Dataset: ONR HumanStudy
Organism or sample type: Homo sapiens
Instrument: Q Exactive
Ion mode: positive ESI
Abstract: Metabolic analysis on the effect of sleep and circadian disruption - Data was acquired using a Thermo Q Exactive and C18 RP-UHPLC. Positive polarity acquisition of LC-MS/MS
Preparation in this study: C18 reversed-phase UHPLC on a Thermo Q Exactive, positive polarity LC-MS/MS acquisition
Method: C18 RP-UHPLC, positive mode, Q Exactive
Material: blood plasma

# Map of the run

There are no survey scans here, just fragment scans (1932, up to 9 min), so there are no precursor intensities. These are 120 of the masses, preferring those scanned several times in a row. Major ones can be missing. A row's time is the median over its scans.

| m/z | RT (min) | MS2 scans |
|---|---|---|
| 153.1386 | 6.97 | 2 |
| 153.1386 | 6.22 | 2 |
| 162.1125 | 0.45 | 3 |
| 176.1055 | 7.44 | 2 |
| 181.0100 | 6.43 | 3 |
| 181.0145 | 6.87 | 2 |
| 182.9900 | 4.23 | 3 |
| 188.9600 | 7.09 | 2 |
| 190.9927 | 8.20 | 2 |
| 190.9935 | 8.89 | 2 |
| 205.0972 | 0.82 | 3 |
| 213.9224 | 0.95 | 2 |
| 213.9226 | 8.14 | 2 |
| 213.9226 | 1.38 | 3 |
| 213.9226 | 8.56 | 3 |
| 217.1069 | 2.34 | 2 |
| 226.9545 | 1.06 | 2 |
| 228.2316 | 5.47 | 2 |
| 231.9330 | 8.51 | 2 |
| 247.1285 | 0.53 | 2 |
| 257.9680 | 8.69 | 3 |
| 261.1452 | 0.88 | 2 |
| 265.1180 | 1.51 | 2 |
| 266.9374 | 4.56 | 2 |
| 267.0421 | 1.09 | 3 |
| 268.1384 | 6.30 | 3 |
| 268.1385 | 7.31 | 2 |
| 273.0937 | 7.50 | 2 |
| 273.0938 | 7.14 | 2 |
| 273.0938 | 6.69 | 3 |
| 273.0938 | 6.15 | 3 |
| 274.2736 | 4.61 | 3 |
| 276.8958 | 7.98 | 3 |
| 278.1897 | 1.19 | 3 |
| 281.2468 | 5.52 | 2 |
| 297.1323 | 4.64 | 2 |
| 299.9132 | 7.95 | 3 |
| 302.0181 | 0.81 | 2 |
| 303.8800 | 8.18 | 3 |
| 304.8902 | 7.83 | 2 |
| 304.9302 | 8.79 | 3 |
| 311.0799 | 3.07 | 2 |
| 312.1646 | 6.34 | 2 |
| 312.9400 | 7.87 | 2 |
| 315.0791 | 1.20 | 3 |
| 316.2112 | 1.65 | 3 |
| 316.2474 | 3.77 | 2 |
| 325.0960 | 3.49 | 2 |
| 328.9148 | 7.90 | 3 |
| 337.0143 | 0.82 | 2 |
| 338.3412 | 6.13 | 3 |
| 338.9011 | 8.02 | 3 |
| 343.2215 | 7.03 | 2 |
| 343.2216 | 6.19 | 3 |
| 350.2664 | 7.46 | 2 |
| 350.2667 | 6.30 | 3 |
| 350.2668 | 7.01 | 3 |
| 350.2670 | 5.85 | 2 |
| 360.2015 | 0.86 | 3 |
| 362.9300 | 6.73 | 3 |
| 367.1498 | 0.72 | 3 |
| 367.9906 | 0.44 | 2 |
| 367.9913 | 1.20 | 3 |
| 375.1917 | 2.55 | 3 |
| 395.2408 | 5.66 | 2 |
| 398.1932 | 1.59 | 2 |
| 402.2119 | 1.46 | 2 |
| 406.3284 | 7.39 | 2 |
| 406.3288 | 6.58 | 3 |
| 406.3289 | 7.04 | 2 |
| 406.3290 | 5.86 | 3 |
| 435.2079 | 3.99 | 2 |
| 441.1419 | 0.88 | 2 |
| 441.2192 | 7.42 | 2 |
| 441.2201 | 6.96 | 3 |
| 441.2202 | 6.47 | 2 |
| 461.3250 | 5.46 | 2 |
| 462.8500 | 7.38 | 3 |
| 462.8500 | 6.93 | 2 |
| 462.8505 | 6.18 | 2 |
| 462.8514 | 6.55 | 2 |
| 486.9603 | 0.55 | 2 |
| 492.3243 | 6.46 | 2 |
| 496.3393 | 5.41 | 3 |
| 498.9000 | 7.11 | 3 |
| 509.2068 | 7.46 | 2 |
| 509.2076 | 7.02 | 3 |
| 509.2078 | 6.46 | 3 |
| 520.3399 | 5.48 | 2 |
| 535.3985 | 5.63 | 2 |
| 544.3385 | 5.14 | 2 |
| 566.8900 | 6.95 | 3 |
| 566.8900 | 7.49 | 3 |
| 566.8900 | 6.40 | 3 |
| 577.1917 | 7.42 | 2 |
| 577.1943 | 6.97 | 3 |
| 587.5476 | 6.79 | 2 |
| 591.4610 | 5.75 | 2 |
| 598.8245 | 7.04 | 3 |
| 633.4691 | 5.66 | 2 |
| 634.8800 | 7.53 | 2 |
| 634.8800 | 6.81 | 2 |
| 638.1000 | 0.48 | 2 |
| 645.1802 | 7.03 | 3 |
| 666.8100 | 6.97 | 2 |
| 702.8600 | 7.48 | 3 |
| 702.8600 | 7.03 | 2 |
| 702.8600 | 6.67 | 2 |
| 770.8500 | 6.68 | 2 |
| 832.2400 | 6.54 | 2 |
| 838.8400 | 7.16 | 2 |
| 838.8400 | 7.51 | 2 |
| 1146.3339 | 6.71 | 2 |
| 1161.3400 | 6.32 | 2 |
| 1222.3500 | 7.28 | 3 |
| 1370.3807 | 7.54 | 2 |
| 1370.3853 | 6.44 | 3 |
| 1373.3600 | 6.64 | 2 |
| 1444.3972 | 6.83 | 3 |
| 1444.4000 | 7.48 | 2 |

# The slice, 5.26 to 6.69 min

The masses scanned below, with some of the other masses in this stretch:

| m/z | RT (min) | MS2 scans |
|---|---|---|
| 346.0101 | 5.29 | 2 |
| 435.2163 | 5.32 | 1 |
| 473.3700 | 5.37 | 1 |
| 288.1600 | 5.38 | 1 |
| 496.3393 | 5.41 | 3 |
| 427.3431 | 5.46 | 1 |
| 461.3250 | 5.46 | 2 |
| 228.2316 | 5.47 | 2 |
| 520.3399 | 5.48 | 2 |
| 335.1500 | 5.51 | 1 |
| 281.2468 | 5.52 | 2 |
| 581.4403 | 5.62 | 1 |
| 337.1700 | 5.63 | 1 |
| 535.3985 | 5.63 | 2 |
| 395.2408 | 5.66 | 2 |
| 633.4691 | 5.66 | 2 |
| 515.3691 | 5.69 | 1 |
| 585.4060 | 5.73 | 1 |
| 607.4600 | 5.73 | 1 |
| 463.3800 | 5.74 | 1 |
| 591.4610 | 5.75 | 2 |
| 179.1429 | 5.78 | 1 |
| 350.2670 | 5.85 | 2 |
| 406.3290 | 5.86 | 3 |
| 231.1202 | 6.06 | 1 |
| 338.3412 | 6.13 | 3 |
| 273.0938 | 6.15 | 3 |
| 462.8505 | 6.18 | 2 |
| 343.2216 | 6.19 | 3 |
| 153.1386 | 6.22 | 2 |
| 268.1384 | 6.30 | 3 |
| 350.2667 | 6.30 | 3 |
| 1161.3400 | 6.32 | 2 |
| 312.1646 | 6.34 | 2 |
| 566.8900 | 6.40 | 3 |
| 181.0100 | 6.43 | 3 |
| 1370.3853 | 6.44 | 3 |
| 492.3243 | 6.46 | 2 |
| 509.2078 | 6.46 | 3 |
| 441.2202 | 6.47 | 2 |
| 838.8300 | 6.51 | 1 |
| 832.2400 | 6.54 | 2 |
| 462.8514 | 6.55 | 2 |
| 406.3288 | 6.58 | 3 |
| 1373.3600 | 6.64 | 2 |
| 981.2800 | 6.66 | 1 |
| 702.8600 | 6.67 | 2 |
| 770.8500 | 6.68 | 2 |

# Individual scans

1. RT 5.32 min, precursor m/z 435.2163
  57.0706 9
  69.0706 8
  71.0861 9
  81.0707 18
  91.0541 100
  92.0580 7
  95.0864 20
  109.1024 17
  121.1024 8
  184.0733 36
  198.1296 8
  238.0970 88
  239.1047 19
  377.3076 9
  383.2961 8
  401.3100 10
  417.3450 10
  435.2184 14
Fragments with one fitting formula: 95.0864 C7H11+, 91.0541 C7H7+, 81.0707 C6H9+, 71.0861 C5H11+, 57.0706 C4H9+. No confident formula. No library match.

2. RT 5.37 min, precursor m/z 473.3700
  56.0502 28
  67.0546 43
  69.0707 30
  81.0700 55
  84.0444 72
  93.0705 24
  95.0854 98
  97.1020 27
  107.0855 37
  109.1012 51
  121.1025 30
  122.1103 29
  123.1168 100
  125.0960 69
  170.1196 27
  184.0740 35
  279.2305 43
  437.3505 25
Neutral losses: 2 H2O to 437.3505. Fragments with one fitting formula: 123.1168 C9H15+, 109.1012 C8H13+, 95.0854 C7H11+, 84.0444 C4H6NO+, 81.0700 C6H9+. Ranked ion formulas (unconfirmed): C24H49N4O5+ 0.29. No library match.

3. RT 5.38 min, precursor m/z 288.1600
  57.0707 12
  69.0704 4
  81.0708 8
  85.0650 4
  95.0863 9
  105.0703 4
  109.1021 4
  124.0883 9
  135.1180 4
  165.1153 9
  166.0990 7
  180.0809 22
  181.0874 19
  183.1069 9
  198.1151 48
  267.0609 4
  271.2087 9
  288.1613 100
Best ion formula, uncertain: C17H22NO3+.

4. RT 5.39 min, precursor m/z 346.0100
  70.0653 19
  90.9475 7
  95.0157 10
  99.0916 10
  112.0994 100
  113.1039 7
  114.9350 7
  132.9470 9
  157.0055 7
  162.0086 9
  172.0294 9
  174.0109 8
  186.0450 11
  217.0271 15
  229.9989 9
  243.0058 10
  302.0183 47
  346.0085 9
Fragments with one fitting formula: 99.0916 C5H11N2+, 70.0653 C4H8N+. No confident formula. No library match.

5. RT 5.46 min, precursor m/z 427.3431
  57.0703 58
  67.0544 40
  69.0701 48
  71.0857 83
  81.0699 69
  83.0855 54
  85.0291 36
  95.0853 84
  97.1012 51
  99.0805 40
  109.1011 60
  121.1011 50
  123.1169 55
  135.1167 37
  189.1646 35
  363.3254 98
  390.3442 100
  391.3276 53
Neutral losses: CH2O2 + H2O to 363.3254. Fragments with one fitting formula: 109.1011 C8H13+, 95.0853 C7H11+, 81.0699 C6H9+, 71.0857 C5H11+, 57.0703 C4H9+. No confident formula. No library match.

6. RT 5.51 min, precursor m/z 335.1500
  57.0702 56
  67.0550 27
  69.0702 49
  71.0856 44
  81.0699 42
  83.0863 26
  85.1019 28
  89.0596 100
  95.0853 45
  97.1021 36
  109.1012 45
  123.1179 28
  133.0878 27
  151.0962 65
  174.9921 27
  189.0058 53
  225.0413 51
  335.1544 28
Best ion formula, uncertain: C18H23O6+. The call may need more than this one scan.

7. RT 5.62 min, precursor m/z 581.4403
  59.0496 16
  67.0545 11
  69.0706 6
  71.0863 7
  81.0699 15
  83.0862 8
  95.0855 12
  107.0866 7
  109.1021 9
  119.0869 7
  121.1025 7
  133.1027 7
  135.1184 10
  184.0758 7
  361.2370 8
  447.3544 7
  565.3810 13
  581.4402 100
Fragments with one fitting formula: 109.1021 C8H13+, 95.0855 C7H11+, 81.0699 C6H9+, 67.0545 C5H7+, 59.0496 C3H7O+. No confident formula. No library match.

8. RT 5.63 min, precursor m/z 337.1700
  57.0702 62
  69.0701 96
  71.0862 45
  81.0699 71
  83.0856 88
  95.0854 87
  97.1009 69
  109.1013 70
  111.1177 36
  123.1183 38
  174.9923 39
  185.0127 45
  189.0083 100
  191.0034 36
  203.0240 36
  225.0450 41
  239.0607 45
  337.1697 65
Fragments with one fitting formula: 109.1013 C8H13+, 95.0854 C7H11+, 83.0856 C6H11+, 81.0699 C6H9+, 69.0701 C5H9+. No confident formula. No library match.

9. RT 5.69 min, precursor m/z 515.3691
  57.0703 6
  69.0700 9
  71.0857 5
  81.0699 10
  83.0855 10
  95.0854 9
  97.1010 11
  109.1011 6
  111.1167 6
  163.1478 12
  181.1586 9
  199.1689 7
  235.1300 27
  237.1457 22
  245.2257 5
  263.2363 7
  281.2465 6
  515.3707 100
Fragments with one fitting formula: 163.1478 C12H19+, 97.1010 C7H13+, 95.0854 C7H11+, 83.0855 C6H11+, 81.0699 C6H9+. Ranked ion formulas (unconfirmed): C27H51N2O7+ 0.22. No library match.

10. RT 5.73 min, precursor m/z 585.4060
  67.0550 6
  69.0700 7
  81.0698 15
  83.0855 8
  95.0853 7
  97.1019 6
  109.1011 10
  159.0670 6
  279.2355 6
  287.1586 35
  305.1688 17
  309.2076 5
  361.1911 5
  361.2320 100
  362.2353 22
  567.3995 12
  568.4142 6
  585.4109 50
Fragments with one fitting formula: 109.1011 C8H13+, 95.0853 C7H11+, 83.0855 C6H11+, 81.0698 C6H9+, 69.0700 C5H9+. No confident formula. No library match.

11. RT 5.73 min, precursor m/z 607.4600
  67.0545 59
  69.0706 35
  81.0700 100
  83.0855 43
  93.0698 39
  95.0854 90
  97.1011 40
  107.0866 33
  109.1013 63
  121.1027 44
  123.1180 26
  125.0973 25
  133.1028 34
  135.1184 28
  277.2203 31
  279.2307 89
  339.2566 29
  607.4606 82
Fragments with one fitting formula: 109.1013 C8H13+, 95.0854 C7H11+, 83.0855 C6H11+, 81.0700 C6H9+, 67.0545 C5H7+. No confident formula. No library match.

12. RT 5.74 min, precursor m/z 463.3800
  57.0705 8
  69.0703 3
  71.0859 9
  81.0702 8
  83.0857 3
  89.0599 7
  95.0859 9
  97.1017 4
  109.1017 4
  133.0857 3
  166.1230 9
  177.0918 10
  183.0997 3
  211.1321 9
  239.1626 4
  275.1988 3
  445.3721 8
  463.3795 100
Ion C29H51O4+, likely [M+H]+ of C29H50O4; structure open. This scan alone may not settle the call.
Chance of each structure for C29H50O4 [M+H]+:
  0.10 CC1=C(C)C(=O)C2(CCC(C)(O)CCCC(C)CCCC(C)CCCC(C)C)OC2(C)C1=O
  0.06 Alpha-Tocospiro A, CC(=O)C1(O)C(C)=C(C)C(=O)C12CCC(C)(CCCC(C)CCCC(C)CCCC(C)C)O2
  0.06 CC1=C(CCC(C)(O)CCCC(C)CCCC(C)CCCC(C)C)C(=O)C2(C)OC2(C)C1=O
  0.05 CC(=O)C12OC(C)(CCCC(C)CCCC(C)CCCC(C)C)CCC1(O)C(=O)C(C)=C2C
  0.03 CC1=C(C)C(=O)C2(CCC(C)(CCCC(C)CCCC(C)CCCC(C)C)O2)C(C)(O)C1=O
  0.70 not listed

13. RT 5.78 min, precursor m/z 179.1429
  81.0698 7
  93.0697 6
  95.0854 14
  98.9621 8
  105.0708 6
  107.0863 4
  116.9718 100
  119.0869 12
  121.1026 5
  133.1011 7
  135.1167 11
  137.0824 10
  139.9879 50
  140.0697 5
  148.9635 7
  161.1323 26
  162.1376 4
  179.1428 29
Neutral losses: H2O to 161.1323. Best ion formula, uncertain: C12H19O+. May be an in-source fragment. Some main peaks are unassigned, so the spectrum may be mixed.

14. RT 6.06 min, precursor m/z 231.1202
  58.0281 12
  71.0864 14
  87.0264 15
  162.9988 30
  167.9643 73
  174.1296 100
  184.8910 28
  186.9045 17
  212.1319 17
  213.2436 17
Fragments with one fitting formula: 71.0864 C5H11+, 58.0281 C2H4NO+. No confident formula. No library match.

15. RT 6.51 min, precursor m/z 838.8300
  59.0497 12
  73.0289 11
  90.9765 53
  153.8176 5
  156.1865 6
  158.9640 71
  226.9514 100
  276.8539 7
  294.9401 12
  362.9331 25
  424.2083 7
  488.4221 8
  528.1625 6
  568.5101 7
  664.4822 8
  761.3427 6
Fragments with one fitting formula: 73.0289 C3H5O2+, 59.0497 C3H7O+. No confident formula. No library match.

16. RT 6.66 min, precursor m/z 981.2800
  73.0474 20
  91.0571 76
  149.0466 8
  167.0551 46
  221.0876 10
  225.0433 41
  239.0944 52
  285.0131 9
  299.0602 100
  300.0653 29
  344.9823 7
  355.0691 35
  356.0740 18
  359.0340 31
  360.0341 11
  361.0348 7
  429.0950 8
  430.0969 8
Likely siloxane background ion.

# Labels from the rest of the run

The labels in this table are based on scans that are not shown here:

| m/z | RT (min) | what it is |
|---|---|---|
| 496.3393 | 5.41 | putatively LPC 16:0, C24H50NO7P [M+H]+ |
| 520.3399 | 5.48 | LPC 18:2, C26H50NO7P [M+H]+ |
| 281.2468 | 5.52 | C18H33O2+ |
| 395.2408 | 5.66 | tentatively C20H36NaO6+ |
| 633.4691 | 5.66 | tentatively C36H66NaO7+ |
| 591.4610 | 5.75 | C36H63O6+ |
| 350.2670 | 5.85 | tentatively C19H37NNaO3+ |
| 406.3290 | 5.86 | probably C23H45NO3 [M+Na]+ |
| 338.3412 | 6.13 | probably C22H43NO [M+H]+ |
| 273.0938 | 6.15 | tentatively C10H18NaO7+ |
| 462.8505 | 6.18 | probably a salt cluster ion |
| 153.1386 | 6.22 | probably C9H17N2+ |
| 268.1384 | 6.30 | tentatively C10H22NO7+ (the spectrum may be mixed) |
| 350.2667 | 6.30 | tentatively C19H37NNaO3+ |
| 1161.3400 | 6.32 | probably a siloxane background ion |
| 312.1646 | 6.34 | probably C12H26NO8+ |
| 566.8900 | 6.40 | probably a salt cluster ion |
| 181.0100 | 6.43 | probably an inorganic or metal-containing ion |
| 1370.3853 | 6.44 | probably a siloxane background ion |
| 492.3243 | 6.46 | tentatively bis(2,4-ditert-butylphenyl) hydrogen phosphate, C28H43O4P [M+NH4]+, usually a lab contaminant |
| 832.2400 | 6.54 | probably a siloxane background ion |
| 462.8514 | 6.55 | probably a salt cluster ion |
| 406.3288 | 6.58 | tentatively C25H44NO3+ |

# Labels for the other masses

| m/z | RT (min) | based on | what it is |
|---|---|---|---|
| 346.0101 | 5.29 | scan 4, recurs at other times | unknown (perhaps background, or a peak's tail) |
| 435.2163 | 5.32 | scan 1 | unknown |
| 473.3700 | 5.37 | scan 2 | unknown |
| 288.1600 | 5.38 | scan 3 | tentatively C17H22NO3+ |
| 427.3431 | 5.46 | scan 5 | unknown |
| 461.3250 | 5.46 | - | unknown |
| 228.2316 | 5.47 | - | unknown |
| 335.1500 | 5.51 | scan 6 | tentatively C18H23O6+ |
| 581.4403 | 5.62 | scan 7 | unknown |
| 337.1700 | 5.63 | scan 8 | unknown |
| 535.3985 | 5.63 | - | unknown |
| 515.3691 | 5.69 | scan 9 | unknown |
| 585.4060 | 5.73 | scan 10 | unknown |
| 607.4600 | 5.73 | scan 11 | unknown |
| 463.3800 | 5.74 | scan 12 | probably C29H50O4 [M+H]+ |
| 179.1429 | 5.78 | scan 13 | tentatively C12H19O+ (the spectrum may be mixed) |
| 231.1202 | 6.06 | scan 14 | unknown |
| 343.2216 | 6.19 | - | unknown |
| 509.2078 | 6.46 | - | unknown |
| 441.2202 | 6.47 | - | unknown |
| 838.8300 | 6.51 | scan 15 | unknown |
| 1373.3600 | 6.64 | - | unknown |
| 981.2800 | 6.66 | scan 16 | probably a siloxane background ion |
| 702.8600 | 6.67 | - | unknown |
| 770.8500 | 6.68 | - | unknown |